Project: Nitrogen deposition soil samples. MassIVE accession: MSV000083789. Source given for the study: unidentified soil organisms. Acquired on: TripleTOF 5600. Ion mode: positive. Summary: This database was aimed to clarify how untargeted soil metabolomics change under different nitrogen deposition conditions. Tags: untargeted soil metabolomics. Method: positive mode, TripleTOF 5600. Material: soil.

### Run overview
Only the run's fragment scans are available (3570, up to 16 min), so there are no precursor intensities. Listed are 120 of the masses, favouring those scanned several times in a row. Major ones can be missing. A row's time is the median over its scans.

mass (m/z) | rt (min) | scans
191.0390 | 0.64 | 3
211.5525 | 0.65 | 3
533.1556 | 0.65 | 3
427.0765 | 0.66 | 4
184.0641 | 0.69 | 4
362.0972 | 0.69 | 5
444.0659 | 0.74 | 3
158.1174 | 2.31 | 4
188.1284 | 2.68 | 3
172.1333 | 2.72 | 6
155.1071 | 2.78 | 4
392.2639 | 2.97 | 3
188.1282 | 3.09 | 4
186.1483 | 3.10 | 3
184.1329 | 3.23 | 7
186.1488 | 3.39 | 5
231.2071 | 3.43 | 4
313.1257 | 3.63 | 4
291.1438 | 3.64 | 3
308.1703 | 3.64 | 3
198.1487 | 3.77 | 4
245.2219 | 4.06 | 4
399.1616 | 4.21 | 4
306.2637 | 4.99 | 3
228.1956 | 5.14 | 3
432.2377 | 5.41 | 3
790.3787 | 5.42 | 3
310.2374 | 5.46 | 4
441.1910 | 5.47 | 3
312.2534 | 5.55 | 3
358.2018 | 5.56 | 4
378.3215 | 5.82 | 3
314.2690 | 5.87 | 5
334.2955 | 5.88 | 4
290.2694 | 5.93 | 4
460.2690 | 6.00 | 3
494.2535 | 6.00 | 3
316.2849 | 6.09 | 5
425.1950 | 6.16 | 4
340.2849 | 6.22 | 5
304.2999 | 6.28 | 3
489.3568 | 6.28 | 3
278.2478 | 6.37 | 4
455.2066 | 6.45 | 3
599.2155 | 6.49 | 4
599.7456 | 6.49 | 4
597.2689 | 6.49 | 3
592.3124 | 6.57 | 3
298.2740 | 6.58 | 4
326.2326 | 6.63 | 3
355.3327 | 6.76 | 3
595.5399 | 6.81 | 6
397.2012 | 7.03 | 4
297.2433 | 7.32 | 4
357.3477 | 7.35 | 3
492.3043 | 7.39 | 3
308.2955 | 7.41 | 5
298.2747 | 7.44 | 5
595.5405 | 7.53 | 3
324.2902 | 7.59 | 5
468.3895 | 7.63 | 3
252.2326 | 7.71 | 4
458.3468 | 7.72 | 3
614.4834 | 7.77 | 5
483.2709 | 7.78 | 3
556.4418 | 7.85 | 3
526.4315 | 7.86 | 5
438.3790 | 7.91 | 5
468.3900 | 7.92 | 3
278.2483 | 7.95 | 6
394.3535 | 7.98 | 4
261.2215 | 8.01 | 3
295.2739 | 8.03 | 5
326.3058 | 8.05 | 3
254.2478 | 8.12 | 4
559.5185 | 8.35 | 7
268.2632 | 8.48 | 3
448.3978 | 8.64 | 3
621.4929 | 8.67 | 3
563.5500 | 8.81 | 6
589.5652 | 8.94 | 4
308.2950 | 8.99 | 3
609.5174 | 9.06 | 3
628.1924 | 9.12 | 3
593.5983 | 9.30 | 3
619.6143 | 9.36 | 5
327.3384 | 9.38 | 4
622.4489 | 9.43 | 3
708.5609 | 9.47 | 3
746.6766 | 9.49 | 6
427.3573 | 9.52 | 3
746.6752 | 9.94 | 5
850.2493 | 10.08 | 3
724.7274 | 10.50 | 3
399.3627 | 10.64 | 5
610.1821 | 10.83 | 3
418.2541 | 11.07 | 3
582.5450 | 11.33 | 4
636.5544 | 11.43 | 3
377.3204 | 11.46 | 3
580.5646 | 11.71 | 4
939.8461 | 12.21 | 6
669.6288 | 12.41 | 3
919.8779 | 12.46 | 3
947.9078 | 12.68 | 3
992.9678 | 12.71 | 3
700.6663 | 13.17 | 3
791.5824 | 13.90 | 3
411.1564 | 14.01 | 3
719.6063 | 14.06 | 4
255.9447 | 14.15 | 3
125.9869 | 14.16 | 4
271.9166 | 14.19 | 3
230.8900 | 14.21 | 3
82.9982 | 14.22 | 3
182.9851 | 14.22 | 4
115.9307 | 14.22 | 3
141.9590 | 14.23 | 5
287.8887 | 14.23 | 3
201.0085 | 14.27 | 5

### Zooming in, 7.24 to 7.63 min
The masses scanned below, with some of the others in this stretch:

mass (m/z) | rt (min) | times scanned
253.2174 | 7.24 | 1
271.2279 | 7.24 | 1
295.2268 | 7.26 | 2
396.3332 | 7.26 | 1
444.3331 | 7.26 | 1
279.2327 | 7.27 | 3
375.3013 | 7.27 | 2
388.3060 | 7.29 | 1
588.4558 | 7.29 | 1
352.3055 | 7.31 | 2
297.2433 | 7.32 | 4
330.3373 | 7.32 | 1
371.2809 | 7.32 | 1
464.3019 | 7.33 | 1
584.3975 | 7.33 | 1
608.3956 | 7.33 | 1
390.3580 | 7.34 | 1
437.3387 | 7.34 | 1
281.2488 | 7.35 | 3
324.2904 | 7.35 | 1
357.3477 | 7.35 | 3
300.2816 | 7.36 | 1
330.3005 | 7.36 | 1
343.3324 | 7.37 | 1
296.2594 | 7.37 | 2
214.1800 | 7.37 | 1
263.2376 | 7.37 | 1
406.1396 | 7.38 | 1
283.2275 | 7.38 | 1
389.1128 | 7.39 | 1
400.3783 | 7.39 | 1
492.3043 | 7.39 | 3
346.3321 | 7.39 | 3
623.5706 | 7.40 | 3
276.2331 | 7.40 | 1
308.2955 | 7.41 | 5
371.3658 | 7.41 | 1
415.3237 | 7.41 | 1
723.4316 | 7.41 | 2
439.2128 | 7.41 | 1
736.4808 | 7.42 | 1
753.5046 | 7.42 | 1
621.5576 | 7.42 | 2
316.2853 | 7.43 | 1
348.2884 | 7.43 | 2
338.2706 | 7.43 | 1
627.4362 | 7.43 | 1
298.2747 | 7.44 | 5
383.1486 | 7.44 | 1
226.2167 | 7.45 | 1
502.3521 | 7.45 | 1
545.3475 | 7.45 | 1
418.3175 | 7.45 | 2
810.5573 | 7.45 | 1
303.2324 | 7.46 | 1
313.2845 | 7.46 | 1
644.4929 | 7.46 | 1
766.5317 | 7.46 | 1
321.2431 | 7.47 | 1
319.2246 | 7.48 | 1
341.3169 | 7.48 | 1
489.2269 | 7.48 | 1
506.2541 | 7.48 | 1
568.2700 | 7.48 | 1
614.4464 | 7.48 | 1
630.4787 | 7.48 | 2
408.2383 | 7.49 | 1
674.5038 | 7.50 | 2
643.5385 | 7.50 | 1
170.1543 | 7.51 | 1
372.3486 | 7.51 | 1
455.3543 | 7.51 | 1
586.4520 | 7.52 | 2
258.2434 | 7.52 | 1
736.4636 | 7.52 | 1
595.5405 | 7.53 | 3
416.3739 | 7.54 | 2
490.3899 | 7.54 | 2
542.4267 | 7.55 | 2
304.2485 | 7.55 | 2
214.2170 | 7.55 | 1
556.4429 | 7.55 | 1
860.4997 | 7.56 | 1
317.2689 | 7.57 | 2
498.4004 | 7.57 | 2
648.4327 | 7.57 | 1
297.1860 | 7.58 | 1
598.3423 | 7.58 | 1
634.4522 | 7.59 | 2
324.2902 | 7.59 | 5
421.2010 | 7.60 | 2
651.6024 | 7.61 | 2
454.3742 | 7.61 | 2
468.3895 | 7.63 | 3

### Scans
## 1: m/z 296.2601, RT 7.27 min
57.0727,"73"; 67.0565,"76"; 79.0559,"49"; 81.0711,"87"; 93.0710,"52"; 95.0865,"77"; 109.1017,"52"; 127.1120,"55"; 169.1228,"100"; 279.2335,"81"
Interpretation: Composition C18H34NO2+; not identified further.
Assigned peaks: 279.2335 C18H31O2+ (NH3 lost) | 169.1228 C10H17O2+ (C8H17N lost) | 127.1120 C8H15O+ (C10H19NO lost) | 109.1017 C8H13+ (C10H21NO2 lost) | 95.0865 C7H11+ | 93.0710 C7H9+ | 81.0711 C6H9+

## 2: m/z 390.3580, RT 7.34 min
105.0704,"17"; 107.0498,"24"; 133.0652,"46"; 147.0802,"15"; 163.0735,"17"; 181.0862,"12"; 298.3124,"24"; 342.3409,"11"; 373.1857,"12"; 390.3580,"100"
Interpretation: Tentative composition C22H48NO4+.

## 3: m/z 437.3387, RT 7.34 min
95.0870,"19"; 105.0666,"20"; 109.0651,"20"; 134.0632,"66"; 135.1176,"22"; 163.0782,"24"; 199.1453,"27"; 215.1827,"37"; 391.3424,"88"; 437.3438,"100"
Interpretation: Composition C30H45O2+; not identified further. A better scan would help confirm this.

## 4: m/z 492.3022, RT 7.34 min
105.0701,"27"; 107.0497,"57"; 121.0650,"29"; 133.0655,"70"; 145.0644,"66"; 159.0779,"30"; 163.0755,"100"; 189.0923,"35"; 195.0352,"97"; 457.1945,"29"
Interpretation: Low-mass fragments fit 105.0701 C8H9+.

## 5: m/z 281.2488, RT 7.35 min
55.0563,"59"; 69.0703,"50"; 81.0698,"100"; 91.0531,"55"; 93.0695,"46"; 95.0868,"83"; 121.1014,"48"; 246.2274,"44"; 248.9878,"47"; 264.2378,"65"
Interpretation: Composition C18H33O2+; not identified further. Likely class: Fatty Acyls.
Assigned peaks: 121.1014 C9H13+ (C9H20O2 lost) | 95.0868 C7H11+ (C11H22O2 lost) | 93.0695 C7H9+ (C11H24O2 lost) | 91.0531 C7H7+ | 81.0698 C6H9+ | 69.0703 C5H9+

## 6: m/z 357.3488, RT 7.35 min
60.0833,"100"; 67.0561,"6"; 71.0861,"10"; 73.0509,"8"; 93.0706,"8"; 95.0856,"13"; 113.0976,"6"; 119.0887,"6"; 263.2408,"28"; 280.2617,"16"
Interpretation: Tentative composition C21H45N2O2+. A better scan would help confirm this.

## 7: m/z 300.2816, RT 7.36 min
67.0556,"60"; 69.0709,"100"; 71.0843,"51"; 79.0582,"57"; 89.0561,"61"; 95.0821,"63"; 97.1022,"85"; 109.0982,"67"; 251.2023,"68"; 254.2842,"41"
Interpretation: Low-mass fragments fit 97.1022 C7H13+, 71.0843 C5H11+, 69.0709 C5H9+, 67.0556 C5H7+.

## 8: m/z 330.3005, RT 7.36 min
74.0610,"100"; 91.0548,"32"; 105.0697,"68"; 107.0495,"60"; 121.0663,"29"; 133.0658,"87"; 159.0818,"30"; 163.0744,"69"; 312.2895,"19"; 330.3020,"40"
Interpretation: Tentative composition C19H40NO3+.

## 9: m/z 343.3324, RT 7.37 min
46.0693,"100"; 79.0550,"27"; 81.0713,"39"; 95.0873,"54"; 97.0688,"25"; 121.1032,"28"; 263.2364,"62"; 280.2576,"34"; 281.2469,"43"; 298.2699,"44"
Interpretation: Tentative composition C20H43N2O2+. Another ion of the same compound would help confirm this. Much of the strong signal is not assigned to this ion.

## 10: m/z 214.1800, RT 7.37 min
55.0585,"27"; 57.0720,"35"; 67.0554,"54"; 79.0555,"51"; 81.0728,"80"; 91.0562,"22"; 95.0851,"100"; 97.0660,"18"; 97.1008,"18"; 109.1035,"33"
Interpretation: Composition C12H24NO2+; not identified further.
Assigned peaks: 97.1008 C7H13+ (C5H11NO2 lost) | 97.0660 C6H9O+ (C6H15NO lost) | 95.0851 C7H11+ (C5H13NO2 lost) | 79.0555 C6H7+ | 67.0554 C5H7+ (C7H17NO2 lost)

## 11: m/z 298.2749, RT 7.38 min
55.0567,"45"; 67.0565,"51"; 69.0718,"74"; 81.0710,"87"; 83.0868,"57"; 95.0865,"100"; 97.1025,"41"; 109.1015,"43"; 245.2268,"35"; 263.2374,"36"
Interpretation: Composition C18H36NO2+; not identified further.
Assigned peaks: 263.2374 C18H31O+ (H2O + NH3 lost) | 245.2268 C18H29+ (2 H2O + NH3 lost) | 109.1015 C8H13+ (C10H23NO2 lost) | 97.1025 C7H13+ | 95.0865 C7H11+ | 83.0868 C6H11+ | 81.0710 C6H9+

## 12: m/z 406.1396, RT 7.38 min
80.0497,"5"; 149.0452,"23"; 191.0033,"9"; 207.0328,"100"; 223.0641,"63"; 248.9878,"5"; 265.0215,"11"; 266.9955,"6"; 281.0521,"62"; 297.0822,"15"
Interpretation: Likely siloxane background ion.

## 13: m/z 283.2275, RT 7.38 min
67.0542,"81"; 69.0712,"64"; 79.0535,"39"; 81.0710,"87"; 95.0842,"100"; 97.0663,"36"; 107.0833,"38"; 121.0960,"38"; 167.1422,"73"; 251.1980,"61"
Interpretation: Composition C17H31O3+; not identified further.
Assigned peaks: 167.1422 C11H19O+ (C6H12O2 lost) | 97.0663 C6H9O+ (C11H22O2 lost) | 95.0842 C7H11+ (C10H20O3 lost) | 81.0710 C6H9+ | 79.0535 C6H7+ | 69.0712 C5H9+ | 67.0542 C5H7+

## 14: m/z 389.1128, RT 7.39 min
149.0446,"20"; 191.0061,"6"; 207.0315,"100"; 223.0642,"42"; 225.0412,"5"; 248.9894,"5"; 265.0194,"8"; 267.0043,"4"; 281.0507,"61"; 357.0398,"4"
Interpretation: Likely siloxane background ion.

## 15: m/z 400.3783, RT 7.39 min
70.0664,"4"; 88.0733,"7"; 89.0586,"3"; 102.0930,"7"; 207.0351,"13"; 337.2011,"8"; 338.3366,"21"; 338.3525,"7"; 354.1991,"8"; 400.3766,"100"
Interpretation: Tentative composition C24H50NO3+.

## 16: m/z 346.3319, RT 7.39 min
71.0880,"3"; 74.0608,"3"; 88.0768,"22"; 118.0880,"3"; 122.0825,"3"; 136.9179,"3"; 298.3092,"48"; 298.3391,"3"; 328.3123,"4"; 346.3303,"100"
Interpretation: Composition C20H44NO3+; not identified further. A better scan would help confirm this.
Assigned peaks: 346.3303 C20H44NO3+ precursor | 298.3092 C19H40NO+ (CH4O2 lost) | 122.0825 C4H12NO3+ | 88.0768 C4H10NO+ | 74.0608 C3H8NO+

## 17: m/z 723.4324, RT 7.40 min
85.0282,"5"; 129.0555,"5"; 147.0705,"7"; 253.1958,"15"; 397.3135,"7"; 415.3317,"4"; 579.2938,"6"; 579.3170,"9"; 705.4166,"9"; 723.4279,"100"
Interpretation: Tentative composition C39H63O12+. Likely class: Steroids and steroid derivatives.
Structure candidates for C39H62O12 [M+H]+, most likely first: CC1CCC2(OC1)OC1CC3C4CC=C5CC(OC6OC(COC7OC(C)C(O)C(O)C7O)C(O)C(O)C6O)CCC5(C)C4CCC3(C)C1C2C, p=6% | CC1CCC2(OC1)OC1CC3C4CC=C5CC(OC6OC(C)C(O)C(O)C6O)C(OC6OC(C)C(O)C(O)C6O)CC5(C)C4CCC3(C)C1C2C, p=6% | none of these, p=88%
Assigned peaks: 723.4279 C39H63O12+ precursor | 705.4166 C39H61O11+ (H2O lost) | 579.3170 C31H47O10+ (C8H16O2 lost) | 397.3135 C27H41O2+ | 253.1958 C19H25+ | 129.0555 C6H9O3+ | 85.0282 C4H5O2+

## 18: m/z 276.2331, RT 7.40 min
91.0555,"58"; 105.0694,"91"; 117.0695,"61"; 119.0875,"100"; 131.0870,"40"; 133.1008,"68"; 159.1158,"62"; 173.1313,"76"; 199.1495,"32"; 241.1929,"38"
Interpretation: Composition C18H30NO+; not identified further.
Assigned peaks: 199.1495 C15H19+ | 173.1313 C13H17+ (C5H13NO lost) | 159.1158 C12H15+ (C6H15NO lost) | 133.1008 C10H13+ (C8H17NO lost) | 131.0870 C10H11+ (C8H19NO lost) | 117.0695 C9H9+ (C9H21NO lost) | 105.0694 C8H9+ (C10H21NO lost) | 91.0555 C7H7+ (C11H23NO lost)

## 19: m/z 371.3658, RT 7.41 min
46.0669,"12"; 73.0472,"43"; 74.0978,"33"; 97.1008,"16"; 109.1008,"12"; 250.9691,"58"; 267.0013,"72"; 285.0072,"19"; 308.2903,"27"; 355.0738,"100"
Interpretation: Likely siloxane background ion.

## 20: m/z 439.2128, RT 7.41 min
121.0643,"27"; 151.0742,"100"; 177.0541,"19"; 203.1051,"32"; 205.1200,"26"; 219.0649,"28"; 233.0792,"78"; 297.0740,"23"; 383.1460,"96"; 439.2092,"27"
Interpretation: Ion C26H31O6+, likely [M+H]+ of C26H30O6; structure open.
Assigned peaks: 439.2092 C26H31O6+ precursor | 383.1460 C22H23O6+ (C4H8 lost) | 297.0740 C17H13O5+ (C9H18O lost) | 233.0792 C13H13O4+ | 219.0649 C12H11O4+ | 203.1051 C13H15O2+ | 177.0541 C10H9O3+ | 151.0742 C9H11O2+ | 121.0643 C8H9O+

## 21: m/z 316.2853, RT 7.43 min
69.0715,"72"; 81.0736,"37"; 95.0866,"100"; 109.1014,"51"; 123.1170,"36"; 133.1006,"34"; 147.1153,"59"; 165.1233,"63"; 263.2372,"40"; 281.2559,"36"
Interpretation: Ion C18H38NO3+, likely [M+NH4]+ of C18H34O3; structure open.
Assigned peaks: 263.2372 C18H31O+ (2 H2O + NH3 lost) | 133.1006 C10H13+ | 123.1170 C9H15+ | 109.1014 C8H13+ | 95.0866 C7H11+

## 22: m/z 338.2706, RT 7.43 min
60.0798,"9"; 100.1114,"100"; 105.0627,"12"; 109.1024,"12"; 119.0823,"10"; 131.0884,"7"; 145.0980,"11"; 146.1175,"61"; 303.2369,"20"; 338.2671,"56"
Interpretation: Ion C20H36NO3+, likely [M+H]+ of C20H35NO3; structure open.
Assigned peaks: 338.2671 C20H36NO3+ precursor | 146.1175 C7H16NO2+ (C13H20O lost) | 109.1024 C8H13+ | 100.1114 C6H14N+ | 60.0798 C3H10N+

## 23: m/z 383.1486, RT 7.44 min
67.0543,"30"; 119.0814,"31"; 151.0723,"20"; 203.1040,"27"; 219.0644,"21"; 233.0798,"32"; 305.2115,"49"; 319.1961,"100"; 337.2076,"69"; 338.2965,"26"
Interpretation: Low-mass fragments fit 67.0543 C5H7+.

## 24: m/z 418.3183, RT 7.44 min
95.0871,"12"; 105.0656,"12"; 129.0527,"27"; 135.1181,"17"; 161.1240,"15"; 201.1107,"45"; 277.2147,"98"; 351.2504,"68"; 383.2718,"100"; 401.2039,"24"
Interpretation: Tentative composition C22H44NO6+. A better scan would help confirm this. Much of the strong signal is not assigned to this ion.

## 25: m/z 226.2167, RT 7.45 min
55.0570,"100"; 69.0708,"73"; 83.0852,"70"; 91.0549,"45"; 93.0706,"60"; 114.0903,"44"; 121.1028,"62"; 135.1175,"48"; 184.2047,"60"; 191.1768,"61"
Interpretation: Low-mass fragments fit 83.0852 C6H11+, 69.0708 C5H9+.

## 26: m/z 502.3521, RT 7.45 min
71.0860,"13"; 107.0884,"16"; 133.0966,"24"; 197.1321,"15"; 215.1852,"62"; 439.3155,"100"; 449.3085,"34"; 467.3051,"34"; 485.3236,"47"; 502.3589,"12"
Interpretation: Tentative composition C30H48NO5+. A better scan would help confirm this. Much of the strong signal is not assigned to this ion.

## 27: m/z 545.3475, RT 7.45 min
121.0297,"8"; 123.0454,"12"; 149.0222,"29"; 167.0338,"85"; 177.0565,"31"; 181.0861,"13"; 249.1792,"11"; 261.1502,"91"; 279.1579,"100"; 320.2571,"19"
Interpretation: Ion C32H49O7+, likely [M+H]+ of C32H48O7; structure open. Likely class: Benzene and substituted derivatives.
Assigned peaks: 279.1579 C16H23O4+ | 261.1502 C16H21O3+ | 181.0861 C10H13O3+ | 167.0338 C8H7O4+ | 149.0222 C8H5O3+ | 123.0454 C7H7O2+ | 121.0297 C7H5O2+

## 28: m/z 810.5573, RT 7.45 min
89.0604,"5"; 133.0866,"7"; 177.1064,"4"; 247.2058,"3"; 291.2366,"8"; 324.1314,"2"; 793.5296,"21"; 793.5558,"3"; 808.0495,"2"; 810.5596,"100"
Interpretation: Tentatively CCCCCCCCCc1ccc(OCCOCCOCCOCCOCCOCCOCCOCCOCCOCCOCCOCCOCCO)cc1 (C41H76O14, [M+NH4]+).
Structure candidates for C41H76O14 [M+NH4]+, most likely first: CCCCCCCCCc1ccc(OCCOCCOCCOCCOCCOCCOCCOCCOCCOCCOCCOCCOCCO)cc1, p=66% | none of these, p=34%
Assigned peaks: 810.5596 C41H80NO14+ precursor | 793.5296 C41H77O14+ (NH3 lost) | 324.1314 C12H22NO9+ | 247.2058 C17H27O+ | 133.0866 C6H13O3+ | 89.0604 C4H9O2+

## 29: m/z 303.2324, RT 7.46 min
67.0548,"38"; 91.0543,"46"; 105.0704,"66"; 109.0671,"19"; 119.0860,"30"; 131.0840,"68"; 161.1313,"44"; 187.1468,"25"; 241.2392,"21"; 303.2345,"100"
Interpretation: Ion C20H31O2+, likely [M+H]+ of C20H30O2; structure open.
Structure candidates for C20H30O2 [M+H]+, most likely first: Norethandrolone, CCC1(O)CCC2C3CCC4=CC(=O)CCC4C3CCC21C, p=13% | Mibolerone, CC1CC2=CC(=O)CCC2C2CCC3(C)C(CCC3(C)O)C12, p=7% | Oxendolone, CCC1CC2C3CCC4=CC(=O)CCC4C3CCC2(C)C1O, p=4% | none of these, p=76%
Assigned peaks: 303.2345 C20H31O2+ precursor | 187.1468 C14H19+ (C6H12O2 lost) | 161.1313 C12H17+ (C8H14O2 lost) | 119.0860 C9H11+ (C11H20O2 lost) | 105.0704 C8H9+ (C12H22O2 lost) | 91.0543 C7H7+ | 67.0548 C5H7+

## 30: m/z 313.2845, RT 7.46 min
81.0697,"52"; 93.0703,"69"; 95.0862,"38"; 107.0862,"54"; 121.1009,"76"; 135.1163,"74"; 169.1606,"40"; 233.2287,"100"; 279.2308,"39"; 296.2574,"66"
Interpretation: Composition C18H37N2O2+; not identified further. Another ion of the same compound would help confirm this.
Assigned peaks: 296.2574 C18H34NO2+ (NH3 lost) | 135.1163 C10H15+ | 121.1009 C9H13+ | 107.0862 C8H11+ | 95.0862 C7H11+ | 93.0703 C7H9+ | 81.0697 C6H9+

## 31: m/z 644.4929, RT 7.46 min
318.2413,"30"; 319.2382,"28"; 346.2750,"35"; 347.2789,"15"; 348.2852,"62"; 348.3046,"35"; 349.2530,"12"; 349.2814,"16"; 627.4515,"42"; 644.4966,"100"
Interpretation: Tentative composition C32H70NO11+. A better scan would help confirm this.
Assigned peaks: 644.4966 C32H70NO11+ precursor | 349.2530 C25H33O+ | 346.2750 C22H36NO2+ | 318.2413 C20H32NO2+

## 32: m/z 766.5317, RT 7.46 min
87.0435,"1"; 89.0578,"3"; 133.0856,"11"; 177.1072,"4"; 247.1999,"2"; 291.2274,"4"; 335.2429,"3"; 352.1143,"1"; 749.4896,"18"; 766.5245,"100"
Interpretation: Tentative composition C39H76NO13+. A better scan would help confirm this.

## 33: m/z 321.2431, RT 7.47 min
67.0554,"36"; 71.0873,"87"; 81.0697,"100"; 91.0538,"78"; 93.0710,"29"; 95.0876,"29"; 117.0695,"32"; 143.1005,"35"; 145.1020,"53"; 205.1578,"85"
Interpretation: Elutes with scan 21, and the two masses fit one molecule, C18H34O3, as [M+NH4]+ there and [M+Na]+ here. Going by this scan only: Ion C20H33O3+, likely [M+H]+ of C20H32O3; structure open.
Assigned peaks: 205.1578 C14H21O+ (C6H12O2 lost) | 145.1020 C11H13+ (C9H20O3 lost) | 117.0695 C9H9+ | 93.0710 C7H9+ | 91.0538 C7H7+ | 81.0697 C6H9+ | 67.0554 C5H7+

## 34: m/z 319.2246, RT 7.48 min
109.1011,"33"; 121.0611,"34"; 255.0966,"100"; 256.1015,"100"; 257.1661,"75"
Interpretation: Tentative composition C20H31O3+. A better scan would help confirm this.

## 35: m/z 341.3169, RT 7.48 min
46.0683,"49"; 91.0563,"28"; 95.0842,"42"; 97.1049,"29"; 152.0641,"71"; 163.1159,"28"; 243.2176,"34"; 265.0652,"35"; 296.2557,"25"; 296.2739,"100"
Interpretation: Tentative composition C20H41N2O2+. A better scan would help confirm this.

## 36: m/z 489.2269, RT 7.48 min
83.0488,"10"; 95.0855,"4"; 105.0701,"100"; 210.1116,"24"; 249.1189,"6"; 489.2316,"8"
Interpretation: Tentative composition C30H33O6+. Another ion of the same compound would help confirm this.
Assigned peaks: 489.2316 C30H33O6+ precursor | 105.0701 C8H9+ | 83.0488 C5H7O+

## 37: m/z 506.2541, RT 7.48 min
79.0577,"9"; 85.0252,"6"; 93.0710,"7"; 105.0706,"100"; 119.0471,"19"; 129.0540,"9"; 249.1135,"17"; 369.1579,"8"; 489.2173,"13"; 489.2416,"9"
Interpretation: Tentative composition C30H36NO6+.
Assigned peaks: 249.1135 C14H17O4+ | 129.0540 C6H9O3+ | 105.0706 C8H9+ | 93.0710 C7H9+

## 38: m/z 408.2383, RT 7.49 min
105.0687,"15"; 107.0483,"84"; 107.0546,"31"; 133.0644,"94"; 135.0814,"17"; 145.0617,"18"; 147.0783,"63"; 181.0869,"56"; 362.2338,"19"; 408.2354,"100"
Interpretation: Composition C22H34NO6+; not identified further.
Assigned peaks: 408.2354 C22H34NO6+ precursor | 362.2338 C21H32NO4+ (CH2O2 lost) | 181.0869 C10H13O3+ | 135.0814 C9H11O+ | 133.0644 C9H9O+ | 107.0483 C7H7O+ | 105.0687 C8H9+

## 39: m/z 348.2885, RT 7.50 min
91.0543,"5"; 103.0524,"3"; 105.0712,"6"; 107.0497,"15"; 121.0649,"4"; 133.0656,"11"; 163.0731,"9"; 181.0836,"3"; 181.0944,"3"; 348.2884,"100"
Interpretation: Low-mass fragments fit 91.0543 C7H7+. Commonly read as 91.0543 (benzyl or tropylium), though other structures fit.

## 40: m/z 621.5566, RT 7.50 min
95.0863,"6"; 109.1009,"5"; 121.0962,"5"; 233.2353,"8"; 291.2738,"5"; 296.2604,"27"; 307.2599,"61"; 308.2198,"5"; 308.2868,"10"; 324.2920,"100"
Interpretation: Tentative composition C38H73N2O4+.
Assigned peaks: 324.2920 C20H38NO2+ | 308.2198 C18H30NO3+ | 307.2599 C15H35N2O4+ | 296.2604 C18H34NO2+ | 121.0962 C4H13N2O2+ | 109.1009 C8H13+ | 95.0863 C7H11+

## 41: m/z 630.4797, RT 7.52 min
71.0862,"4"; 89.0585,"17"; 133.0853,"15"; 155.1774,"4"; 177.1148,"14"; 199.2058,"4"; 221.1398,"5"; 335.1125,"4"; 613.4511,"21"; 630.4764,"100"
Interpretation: Composition C31H68NO11+; not identified further. Likely class: Organooxygen compounds.
Assigned peaks: 630.4764 C31H68NO11+ precursor | 613.4511 C31H65O11+ (NH3 lost) | 221.1398 C10H21O5+ | 199.2058 C13H27O+ | 133.0853 C6H13O3+ | 89.0585 C4H9O2+ | 71.0862 C5H11+

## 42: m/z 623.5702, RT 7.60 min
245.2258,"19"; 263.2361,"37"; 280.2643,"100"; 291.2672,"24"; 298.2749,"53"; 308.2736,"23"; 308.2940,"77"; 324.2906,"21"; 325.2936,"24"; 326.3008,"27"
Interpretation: Unknown.

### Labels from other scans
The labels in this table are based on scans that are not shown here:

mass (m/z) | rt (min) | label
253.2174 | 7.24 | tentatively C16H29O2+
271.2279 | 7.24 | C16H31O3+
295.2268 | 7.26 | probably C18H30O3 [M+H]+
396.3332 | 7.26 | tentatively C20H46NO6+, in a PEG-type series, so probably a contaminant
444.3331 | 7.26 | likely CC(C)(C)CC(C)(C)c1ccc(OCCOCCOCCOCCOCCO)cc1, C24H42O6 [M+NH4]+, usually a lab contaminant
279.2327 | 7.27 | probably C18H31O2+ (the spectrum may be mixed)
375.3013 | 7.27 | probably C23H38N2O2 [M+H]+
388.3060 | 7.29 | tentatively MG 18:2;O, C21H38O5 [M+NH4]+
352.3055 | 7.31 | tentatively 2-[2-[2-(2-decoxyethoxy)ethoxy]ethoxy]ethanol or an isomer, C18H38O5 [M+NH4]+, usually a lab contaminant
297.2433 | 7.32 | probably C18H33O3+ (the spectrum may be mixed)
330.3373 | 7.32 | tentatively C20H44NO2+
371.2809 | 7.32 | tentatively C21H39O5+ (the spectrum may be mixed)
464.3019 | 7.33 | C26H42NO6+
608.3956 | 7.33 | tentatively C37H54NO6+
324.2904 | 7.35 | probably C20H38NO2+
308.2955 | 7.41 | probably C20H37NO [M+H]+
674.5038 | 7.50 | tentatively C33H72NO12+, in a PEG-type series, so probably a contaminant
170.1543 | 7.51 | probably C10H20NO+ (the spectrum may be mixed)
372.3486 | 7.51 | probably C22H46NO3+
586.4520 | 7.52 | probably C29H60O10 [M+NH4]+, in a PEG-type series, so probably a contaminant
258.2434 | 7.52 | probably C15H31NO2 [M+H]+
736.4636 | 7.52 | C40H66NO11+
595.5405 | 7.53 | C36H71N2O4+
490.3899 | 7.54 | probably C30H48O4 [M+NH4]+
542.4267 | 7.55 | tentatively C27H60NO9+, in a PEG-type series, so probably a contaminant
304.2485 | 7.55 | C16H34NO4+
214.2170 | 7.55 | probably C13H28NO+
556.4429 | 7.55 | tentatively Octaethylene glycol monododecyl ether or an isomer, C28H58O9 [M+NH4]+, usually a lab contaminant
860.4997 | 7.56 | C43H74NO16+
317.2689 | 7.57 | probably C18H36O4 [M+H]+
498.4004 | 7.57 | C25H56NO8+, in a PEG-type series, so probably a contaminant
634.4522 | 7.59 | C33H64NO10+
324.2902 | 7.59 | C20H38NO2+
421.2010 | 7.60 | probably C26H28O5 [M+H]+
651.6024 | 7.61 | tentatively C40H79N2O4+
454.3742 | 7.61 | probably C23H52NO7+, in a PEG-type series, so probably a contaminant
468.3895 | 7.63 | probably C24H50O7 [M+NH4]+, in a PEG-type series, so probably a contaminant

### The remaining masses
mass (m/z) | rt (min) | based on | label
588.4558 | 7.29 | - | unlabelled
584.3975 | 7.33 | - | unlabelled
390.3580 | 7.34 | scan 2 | tentatively C22H48NO4+
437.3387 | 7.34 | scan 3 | probably C30H45O2+
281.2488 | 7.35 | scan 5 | C18H33O2+
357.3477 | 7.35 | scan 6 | tentatively C21H45N2O2+
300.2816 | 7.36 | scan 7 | unlabelled
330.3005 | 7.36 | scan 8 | tentatively C19H40NO3+
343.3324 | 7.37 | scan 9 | tentatively C20H43N2O2+ (the spectrum may be mixed)
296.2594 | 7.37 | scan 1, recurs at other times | C18H34NO2+ (perhaps background, or a peak's tail)
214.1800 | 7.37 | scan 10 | C12H24NO2+
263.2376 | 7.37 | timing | probably [M+H-2H2O]+ of the molecule that gives 316.2853 (C18H34O3)
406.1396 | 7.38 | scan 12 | probably a siloxane background ion
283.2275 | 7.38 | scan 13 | C17H31O3+
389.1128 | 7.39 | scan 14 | probably a siloxane background ion
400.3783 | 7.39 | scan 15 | tentatively C24H50NO3+
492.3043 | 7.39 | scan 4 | unlabelled
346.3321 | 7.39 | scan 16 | probably C20H44NO3+
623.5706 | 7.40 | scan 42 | unlabelled
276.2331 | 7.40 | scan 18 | C18H30NO+
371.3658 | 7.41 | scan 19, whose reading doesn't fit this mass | unlabelled
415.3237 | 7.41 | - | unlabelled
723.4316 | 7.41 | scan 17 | tentatively C39H63O12+
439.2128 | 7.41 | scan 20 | probably C26H30O6 [M+H]+
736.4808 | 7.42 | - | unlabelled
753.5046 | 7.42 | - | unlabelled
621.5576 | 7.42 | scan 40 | tentatively C38H73N2O4+
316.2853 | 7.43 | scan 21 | probably C18H34O3 [M+NH4]+
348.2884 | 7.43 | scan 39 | unlabelled
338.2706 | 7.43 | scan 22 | probably C20H35NO3 [M+H]+
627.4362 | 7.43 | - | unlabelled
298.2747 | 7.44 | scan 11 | C18H36NO2+
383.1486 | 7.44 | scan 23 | unlabelled
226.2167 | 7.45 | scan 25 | unlabelled
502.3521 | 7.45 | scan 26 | tentatively C30H48NO5+ (the spectrum may be mixed)
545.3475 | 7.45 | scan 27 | probably C32H48O7 [M+H]+
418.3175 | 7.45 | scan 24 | tentatively C22H44NO6+ (the spectrum may be mixed)
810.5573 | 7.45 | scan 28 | tentatively CCCCCCCCCc1ccc(OCCOCCOCCOCCOCCOCCOCCOCCOCCOCCOCCOCCOCCO)cc1, C41H76O14 [M+NH4]+, usually a lab contaminant
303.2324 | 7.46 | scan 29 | probably C20H30O2 [M+H]+
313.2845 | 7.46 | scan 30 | probably C18H37N2O2+
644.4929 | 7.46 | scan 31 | tentatively C32H70NO11+, in a PEG-type series, so probably a contaminant
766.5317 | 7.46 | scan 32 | tentatively C39H76NO13+
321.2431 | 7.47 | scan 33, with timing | probably C20H32O3 [M+H]+, though it may just be [M+Na]+ of the molecule that gives 316.2853 (C18H34O3)
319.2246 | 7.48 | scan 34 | tentatively C20H31O3+
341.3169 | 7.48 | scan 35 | tentatively C20H41N2O2+
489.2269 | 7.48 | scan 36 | tentatively C30H33O6+
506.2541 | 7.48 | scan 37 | tentatively C30H36NO6+
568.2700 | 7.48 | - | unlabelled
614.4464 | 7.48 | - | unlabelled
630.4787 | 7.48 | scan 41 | C31H68NO11+, in a PEG-type series, so probably a contaminant
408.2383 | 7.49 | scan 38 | C22H34NO6+
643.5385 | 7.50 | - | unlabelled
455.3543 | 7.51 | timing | probably [M+H-H2O]+ of the molecule that gives 490.3899 (C30H48O4)
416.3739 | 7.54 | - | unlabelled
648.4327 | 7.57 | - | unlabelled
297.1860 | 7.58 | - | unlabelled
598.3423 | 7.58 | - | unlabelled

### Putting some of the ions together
- At 7.43 min, 2 masses probably come from one molecule, C18H34O3: 316.2853 [M+NH4]+ and 263.2376 [M+H-2H2O]+.
- At 7.54 min, 2 masses probably come from one molecule, C30H48O4: 490.3899 [M+NH4]+ and 455.3543 [M+H-H2O]+.